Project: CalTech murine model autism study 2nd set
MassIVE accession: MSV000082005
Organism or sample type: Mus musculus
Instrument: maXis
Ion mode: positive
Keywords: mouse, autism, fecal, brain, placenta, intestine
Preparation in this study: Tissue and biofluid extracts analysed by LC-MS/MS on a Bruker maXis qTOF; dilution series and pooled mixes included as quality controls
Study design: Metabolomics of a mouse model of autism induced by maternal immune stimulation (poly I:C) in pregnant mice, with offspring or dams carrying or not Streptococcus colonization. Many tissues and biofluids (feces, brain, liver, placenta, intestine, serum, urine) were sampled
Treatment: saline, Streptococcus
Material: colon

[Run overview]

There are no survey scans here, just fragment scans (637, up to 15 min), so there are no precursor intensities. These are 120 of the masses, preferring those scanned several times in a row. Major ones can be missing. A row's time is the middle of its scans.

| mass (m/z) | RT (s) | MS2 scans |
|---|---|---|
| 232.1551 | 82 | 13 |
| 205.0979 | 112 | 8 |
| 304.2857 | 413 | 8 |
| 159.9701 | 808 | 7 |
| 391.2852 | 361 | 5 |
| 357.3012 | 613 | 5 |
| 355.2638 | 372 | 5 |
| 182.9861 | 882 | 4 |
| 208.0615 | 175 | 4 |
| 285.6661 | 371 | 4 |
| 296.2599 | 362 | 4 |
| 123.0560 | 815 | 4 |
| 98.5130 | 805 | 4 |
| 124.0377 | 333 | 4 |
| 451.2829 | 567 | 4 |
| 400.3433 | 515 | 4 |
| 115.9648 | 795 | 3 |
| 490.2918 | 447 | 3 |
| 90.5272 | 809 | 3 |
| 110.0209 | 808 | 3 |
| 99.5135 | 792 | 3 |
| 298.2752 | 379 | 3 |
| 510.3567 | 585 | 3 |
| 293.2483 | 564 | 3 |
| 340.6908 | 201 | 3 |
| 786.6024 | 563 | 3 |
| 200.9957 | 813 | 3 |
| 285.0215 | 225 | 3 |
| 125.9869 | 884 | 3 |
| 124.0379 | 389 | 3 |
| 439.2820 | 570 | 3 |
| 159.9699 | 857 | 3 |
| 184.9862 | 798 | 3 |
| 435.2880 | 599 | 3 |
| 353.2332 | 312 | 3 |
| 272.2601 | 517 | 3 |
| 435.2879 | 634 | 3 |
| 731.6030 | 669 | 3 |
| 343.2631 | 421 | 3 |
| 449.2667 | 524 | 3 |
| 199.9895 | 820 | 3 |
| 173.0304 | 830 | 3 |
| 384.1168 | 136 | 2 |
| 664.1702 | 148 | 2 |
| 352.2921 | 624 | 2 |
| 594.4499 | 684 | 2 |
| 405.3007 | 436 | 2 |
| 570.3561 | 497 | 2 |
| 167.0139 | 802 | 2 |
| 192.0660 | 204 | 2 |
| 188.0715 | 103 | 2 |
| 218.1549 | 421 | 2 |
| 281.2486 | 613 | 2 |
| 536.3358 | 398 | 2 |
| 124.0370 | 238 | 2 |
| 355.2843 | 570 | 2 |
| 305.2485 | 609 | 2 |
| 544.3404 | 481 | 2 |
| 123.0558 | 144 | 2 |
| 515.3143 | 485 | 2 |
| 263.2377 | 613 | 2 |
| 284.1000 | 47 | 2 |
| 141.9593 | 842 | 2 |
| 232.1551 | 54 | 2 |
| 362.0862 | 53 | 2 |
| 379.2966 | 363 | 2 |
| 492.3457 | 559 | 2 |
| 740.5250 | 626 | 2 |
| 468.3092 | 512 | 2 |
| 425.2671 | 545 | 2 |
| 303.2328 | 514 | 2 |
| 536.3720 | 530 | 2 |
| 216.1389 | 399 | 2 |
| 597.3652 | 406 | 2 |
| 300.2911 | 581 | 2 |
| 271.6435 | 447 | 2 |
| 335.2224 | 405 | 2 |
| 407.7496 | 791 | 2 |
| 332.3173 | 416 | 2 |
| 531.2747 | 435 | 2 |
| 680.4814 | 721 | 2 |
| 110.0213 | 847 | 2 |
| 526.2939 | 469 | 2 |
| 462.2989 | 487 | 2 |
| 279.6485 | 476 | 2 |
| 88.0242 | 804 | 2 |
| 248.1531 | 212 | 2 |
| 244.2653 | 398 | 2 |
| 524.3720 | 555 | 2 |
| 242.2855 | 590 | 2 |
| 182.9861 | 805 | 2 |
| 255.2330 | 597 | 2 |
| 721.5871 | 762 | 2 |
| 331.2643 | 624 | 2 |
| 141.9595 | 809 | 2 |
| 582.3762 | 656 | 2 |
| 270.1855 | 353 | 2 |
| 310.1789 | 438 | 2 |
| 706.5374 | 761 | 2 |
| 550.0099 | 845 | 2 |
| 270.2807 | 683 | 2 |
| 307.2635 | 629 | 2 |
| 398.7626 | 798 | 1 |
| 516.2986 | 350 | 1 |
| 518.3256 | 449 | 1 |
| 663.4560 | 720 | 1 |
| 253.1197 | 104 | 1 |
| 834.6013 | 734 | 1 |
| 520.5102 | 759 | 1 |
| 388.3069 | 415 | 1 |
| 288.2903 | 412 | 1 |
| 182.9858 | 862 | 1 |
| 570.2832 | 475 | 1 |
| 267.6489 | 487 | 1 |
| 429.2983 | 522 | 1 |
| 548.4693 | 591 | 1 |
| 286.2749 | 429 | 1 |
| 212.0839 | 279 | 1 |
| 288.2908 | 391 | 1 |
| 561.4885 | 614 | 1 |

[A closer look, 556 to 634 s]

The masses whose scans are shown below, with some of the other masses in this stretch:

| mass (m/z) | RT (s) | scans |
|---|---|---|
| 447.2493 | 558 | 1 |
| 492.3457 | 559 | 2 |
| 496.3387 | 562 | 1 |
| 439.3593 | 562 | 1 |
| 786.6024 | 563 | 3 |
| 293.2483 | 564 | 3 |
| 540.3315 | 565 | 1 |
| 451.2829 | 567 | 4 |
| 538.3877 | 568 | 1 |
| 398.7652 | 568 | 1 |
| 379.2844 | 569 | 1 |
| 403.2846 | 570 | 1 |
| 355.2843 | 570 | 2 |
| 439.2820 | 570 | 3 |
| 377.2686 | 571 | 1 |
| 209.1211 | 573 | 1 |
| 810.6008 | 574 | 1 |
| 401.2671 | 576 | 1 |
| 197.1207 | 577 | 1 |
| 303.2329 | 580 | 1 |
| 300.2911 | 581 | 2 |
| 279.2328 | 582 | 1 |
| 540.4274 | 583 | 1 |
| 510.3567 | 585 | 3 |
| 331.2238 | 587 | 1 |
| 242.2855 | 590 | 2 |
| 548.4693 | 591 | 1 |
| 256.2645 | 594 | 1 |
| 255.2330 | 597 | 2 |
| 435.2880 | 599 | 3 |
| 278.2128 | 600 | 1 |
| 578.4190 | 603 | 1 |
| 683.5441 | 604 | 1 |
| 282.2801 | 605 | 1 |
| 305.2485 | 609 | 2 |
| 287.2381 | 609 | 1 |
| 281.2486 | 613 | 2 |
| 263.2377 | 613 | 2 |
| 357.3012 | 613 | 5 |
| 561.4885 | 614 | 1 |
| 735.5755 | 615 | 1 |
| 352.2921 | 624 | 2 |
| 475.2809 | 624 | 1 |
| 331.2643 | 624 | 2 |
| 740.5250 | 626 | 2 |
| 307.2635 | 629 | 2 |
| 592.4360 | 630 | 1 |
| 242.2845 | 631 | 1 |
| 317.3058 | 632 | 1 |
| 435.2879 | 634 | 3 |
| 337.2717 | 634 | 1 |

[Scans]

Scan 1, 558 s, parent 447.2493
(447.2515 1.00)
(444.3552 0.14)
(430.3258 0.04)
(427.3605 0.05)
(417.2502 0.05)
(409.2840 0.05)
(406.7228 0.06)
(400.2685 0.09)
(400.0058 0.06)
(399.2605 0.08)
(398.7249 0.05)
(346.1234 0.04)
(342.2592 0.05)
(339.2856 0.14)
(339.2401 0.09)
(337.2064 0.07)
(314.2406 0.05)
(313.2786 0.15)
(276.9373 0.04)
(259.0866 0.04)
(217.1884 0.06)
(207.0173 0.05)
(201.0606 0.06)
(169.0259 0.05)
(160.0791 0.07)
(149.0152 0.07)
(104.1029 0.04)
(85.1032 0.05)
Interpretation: Composition C20H41NaO7P+; not identified further. Another ion of the same compound would help confirm this.

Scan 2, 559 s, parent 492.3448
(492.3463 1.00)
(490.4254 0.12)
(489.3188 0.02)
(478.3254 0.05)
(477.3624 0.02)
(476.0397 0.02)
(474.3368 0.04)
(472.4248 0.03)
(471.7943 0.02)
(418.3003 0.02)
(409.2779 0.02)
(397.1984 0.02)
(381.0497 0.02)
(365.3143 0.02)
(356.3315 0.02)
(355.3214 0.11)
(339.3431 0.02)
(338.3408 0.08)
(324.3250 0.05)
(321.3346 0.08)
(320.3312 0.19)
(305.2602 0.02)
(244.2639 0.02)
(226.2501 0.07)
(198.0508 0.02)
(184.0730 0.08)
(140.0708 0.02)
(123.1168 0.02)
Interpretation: Losses from the precursor: H2O to 474.3368. Ion formula probably C25H51NO6P+. This scan alone may not settle the call.

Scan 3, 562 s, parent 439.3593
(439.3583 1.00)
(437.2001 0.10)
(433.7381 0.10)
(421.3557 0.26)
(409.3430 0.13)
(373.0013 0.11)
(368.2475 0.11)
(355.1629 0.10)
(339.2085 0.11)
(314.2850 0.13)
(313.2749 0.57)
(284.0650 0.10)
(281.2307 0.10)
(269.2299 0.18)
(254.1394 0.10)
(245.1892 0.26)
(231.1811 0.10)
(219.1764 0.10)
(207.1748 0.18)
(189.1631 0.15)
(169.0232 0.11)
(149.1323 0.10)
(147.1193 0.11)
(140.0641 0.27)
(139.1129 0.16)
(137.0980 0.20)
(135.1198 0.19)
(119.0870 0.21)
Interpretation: Ion formula probably C30H47O2+. This scan alone may not settle the call. Much of the strong signal is not assigned to this ion.

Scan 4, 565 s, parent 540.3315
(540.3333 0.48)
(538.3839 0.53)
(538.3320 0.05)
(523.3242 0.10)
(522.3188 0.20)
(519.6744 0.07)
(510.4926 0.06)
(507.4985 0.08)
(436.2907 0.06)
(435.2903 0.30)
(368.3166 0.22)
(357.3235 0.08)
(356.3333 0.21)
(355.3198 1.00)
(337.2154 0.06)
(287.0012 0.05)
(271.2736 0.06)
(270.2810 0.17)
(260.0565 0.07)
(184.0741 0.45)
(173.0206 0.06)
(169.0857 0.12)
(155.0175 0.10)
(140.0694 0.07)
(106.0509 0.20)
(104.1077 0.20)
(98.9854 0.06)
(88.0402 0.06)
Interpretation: Composition C25H51NO9P+; not identified further.

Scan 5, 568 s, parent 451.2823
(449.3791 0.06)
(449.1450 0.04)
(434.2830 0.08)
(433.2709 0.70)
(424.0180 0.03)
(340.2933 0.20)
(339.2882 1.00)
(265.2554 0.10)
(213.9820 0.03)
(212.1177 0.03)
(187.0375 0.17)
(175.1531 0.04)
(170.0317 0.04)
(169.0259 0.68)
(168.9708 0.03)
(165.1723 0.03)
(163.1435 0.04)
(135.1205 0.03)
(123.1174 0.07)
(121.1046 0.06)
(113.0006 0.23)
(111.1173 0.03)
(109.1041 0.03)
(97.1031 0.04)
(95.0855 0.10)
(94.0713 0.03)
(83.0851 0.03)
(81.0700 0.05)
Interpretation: Small ions: 123.1174 C9H15+, 95.0855 C7H11+, 81.0700 C6H9+. No formula scored well. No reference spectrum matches.

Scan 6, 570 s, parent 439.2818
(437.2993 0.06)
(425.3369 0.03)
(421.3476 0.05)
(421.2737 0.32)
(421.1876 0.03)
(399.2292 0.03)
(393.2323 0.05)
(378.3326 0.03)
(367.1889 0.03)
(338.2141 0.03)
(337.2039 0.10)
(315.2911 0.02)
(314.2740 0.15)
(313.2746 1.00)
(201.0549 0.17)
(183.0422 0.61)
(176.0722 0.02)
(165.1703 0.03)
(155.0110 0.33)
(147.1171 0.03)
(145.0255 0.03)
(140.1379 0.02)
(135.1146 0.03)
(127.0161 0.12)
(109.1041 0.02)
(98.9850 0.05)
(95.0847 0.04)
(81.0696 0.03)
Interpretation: Losses from the precursor: H2O to 421.2737. Tentatively CCCCCCCCCCCCCCCC(=O)OCC(O)COP(=O)(O)OCC or a related isomer (C21H43O7P, [M+H]+). Confidence 0.52. Class: Glycerophospholipids.
Ranked candidates for C21H43O7P [M+H]+: CCCCCCCCCCCCCCCC(=O)OCC(O)COP(=O)(O)OCC 0.35; CCCCCCCCCCCCCCCC(=O)OCC(O)COP(=O)(OC)OC 0.09; none of these 0.56

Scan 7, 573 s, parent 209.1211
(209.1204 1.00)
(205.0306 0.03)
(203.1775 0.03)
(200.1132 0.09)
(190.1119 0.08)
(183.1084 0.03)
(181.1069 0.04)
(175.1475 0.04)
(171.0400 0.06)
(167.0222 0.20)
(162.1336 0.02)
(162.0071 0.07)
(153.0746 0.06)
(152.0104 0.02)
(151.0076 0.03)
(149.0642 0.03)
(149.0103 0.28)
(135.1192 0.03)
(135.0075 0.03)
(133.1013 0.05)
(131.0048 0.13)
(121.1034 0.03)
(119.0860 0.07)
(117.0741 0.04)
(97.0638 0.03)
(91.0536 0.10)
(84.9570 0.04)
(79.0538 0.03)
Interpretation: No formula scored well. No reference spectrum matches.

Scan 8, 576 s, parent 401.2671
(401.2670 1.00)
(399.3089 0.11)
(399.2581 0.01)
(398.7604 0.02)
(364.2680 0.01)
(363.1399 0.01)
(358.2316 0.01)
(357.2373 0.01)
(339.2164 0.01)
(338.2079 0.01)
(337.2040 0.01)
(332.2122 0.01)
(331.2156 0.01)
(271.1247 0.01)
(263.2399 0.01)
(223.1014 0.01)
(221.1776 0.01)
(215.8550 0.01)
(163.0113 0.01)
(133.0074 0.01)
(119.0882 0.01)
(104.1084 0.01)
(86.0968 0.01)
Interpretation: Composition C23H38NaO4+; not identified further. Another ion of the same compound would help confirm this.

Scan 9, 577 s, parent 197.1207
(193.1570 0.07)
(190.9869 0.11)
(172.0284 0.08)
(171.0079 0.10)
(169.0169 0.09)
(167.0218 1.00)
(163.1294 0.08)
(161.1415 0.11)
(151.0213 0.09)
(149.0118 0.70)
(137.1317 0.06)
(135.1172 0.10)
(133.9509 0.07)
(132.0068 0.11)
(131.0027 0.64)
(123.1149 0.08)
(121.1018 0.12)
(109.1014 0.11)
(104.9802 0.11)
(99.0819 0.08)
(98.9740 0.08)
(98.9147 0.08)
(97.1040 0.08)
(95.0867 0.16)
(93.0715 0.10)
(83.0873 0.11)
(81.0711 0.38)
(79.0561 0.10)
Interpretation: No formula scored well. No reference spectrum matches.

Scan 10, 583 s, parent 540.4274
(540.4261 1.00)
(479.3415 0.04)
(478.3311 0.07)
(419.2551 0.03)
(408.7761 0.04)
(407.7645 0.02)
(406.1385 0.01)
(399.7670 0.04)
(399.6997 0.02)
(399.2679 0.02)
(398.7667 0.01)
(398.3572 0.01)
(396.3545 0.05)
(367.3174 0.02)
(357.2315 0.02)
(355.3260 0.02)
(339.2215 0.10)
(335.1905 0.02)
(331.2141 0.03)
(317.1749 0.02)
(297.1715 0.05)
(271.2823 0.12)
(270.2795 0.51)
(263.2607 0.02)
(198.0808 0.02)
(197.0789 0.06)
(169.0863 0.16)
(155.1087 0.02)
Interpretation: Ion formula probably C31H58NO6+. Confidence 0.55.

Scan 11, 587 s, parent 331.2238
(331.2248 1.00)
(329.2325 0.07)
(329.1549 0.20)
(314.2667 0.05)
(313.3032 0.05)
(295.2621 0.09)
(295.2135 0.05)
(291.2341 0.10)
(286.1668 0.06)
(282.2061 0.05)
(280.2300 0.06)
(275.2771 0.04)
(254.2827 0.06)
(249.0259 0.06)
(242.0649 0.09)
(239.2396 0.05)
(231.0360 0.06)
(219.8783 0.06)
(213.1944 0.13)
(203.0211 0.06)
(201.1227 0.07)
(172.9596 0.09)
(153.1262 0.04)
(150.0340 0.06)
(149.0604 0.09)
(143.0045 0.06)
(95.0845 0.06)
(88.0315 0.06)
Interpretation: Ion formula probably C19H32NaO3+. Another ion of the same compound would help confirm this.

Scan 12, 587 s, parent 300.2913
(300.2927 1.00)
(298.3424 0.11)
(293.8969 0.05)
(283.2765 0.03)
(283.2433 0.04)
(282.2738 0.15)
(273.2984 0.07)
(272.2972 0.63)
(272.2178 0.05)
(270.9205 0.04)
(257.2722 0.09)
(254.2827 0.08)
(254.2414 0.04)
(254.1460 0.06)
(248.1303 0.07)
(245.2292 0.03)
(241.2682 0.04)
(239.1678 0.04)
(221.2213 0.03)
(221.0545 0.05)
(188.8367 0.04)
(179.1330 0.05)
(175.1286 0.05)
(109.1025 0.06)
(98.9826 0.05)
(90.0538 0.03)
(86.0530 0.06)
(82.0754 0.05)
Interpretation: Losses from the precursor: CO to 272.2972. Ion formula probably C18H38NO2+. Confidence 0.84. Class: Carboxylic acids and derivatives.

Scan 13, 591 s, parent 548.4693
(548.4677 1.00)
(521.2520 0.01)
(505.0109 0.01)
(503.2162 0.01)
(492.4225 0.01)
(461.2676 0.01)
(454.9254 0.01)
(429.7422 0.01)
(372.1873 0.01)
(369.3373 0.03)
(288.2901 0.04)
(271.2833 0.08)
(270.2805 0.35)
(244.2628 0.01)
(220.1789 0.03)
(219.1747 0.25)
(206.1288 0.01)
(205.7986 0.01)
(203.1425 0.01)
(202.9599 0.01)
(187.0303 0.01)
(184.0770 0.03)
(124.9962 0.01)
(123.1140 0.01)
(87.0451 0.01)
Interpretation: Tentative formulas, best first: C34H62NO4+ 0.82. Assuming C34H62NO4+: fragments: 270.2805 C17H36NO+, 219.1747 C15H23O+. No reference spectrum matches.

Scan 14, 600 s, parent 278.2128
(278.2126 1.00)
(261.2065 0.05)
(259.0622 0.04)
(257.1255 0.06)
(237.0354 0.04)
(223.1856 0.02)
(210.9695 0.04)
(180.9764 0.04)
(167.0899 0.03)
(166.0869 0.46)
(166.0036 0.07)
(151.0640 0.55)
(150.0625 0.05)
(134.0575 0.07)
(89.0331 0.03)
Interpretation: [M+H]+ of C17H27NO2, probably 2-Ethylhexyl 4-(dimethylamino)benzoate, CCCCC(CC)COC(=O)c1ccc(N(C)C)cc1. Confidence 0.90. Class: Benzene and substituted derivatives. This scan alone may not settle the call.
Ranked candidates for C17H27NO2 [M+H]+: 2-Ethylhexyl 4-(dimethylamino)benzoate, CCCCC(CC)COC(=O)c1ccc(N(C)C)cc1 0.90; none of these 0.10

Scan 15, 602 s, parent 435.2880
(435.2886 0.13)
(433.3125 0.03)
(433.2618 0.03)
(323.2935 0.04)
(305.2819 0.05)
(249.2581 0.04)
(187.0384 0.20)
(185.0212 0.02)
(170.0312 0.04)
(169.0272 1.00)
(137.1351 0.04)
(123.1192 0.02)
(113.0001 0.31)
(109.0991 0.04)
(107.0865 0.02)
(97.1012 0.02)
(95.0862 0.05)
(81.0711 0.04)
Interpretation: Small ions: 95.0862 C7H11+. Tentative formulas, best first: C27H40NaO3+ 0.09. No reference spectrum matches.

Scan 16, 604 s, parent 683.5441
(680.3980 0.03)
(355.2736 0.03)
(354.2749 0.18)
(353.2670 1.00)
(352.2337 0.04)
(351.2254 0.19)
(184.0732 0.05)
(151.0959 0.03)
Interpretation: Composition C38H76NaO8+; not identified further. This scan alone may not settle the call. Confidence 0.93.

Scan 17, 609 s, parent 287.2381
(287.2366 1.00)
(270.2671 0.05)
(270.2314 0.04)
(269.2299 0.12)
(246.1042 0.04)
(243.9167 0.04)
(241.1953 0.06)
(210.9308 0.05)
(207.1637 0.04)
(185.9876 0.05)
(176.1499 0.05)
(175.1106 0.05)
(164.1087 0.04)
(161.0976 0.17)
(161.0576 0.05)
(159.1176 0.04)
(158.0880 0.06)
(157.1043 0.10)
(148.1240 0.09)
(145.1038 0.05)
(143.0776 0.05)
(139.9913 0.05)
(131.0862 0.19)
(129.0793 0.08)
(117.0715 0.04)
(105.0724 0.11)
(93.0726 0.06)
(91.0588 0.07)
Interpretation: Small ions: 159.1176 C12H15+, 131.0862 C10H11+. No formula scored well. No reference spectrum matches.

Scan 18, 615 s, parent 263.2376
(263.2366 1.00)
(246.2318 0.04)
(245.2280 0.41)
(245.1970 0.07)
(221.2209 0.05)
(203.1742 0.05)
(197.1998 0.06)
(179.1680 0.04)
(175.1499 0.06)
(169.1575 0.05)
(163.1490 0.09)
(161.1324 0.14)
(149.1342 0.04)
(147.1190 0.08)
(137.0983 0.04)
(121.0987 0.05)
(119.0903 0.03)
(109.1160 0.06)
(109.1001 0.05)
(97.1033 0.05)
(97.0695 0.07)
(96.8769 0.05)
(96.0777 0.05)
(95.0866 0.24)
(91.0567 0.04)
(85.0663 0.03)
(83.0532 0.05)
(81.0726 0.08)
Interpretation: Losses from the precursor: H2O to 245.2280. Small ions: 163.1490 C12H19+, 149.1342 C11H17+, 95.0866 C7H11+. No formula scored well. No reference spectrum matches.

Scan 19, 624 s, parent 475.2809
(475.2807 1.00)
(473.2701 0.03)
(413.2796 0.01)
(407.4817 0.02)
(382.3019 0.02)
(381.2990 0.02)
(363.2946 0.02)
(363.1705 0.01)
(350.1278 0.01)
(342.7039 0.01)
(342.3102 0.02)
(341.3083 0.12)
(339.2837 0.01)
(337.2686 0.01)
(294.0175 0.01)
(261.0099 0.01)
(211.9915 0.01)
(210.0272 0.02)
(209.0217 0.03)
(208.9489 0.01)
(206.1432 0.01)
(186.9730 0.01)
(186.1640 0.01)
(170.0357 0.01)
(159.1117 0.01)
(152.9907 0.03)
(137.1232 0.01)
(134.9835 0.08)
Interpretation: Likely the lipid LPA 19:0 (C22H45O7P, [M+Na]+). Confidence 0.76.

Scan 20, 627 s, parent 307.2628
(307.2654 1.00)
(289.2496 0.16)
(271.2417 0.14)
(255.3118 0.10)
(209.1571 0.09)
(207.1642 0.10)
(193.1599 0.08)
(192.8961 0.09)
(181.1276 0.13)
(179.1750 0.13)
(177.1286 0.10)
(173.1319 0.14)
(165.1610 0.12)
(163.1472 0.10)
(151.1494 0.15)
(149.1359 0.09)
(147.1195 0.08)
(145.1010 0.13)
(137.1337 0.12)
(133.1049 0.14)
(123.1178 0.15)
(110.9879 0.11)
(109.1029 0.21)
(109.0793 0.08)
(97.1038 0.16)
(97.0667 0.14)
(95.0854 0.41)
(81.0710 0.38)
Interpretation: Losses from the precursor: 2 H2O to 271.2417. Composition C20H35O2+; not identified further.

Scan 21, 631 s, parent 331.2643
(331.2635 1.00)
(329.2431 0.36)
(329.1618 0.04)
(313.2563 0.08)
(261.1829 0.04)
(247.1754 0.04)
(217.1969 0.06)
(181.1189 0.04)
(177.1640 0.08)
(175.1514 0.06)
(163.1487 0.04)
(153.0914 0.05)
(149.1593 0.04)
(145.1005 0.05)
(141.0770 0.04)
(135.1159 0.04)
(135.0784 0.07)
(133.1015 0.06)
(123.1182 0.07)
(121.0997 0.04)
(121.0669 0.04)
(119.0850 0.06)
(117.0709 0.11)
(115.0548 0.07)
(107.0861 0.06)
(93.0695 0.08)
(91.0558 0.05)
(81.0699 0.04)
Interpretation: Assigned product ions: 177.1640 C13H21+, 123.1182 C9H15+, 117.0709 C9H9+, 115.0548 C9H7+, 107.0861 C8H11+, 93.0695 C7H9+. Composition C22H35O2+; not identified further.

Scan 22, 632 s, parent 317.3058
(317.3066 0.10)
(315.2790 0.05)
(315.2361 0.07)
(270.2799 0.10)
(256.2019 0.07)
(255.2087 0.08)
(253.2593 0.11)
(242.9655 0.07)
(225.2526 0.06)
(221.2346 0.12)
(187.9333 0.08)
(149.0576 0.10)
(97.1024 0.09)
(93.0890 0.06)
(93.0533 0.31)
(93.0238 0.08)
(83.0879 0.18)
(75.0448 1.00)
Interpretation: A weak lead: MG O-16:0, C19H40O3, [M+H]+. Confidence 0.58.

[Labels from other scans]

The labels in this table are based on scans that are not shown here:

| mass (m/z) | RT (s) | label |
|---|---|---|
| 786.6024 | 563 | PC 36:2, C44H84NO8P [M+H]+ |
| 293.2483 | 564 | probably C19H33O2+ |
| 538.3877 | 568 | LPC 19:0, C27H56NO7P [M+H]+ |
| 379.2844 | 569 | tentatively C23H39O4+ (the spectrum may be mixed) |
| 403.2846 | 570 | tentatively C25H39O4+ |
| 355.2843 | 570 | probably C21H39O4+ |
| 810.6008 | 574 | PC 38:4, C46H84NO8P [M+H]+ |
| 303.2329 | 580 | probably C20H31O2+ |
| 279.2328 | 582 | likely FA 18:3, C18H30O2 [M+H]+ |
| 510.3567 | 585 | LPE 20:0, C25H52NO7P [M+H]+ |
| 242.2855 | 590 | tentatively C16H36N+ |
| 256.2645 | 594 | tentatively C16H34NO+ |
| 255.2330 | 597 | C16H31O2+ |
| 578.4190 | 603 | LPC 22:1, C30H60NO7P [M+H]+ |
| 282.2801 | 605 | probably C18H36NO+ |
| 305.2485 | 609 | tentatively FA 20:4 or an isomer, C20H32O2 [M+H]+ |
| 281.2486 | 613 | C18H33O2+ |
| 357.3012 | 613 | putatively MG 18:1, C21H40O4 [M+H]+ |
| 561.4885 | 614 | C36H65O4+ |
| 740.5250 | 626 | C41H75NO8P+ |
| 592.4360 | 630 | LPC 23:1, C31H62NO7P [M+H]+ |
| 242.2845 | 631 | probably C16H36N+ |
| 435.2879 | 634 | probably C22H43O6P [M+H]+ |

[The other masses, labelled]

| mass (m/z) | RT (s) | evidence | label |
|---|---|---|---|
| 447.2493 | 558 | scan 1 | probably C20H41NaO7P+ |
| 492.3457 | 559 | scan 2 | tentatively C25H51NO6P+ |
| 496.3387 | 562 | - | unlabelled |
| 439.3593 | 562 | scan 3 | tentatively C30H47O2+ (the spectrum may be mixed) |
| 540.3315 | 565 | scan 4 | probably C25H51NO9P+ |
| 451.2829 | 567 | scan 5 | unlabelled |
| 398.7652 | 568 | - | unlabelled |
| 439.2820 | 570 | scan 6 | tentatively CCCCCCCCCCCCCCCC(=O)OCC(O)COP(=O)(O)OCC or an isomer, C21H43O7P [M+H]+ |
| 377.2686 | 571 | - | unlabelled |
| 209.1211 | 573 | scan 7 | unlabelled |
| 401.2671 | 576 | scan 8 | probably C23H38NaO4+ |
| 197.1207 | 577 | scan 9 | unlabelled |
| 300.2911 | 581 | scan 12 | tentatively C18H38NO2+ |
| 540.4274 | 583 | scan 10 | tentatively C31H58NO6+ |
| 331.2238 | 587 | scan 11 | tentatively C19H32NaO3+ |
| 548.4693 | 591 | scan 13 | unlabelled |
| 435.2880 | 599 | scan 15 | unlabelled |
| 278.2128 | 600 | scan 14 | likely 2-Ethylhexyl 4-(dimethylamino)benzoate, C17H27NO2 [M+H]+ |
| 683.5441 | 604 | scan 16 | probably C38H76NaO8+ |
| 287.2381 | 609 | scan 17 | unlabelled |
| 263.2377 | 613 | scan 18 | unlabelled |
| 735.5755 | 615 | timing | probably [2M+Na]+ of the molecule that gives 357.3012 (putatively MG 18:1) |
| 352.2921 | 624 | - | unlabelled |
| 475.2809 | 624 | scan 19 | likely LPA 19:0, C22H45O7P [M+Na]+ |
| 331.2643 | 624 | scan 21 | probably C22H35O2+ |
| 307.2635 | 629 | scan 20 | probably C20H35O2+ |
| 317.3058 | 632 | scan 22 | tentatively MG O-16:0, C19H40O3 [M+H]+ |
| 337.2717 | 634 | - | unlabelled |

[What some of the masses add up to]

- At 613 s, 2 masses probably come from one molecule, putatively MG 18:1 (C21H40O4): 357.3012 [M+H]+ and 735.5755 [2M+Na]+.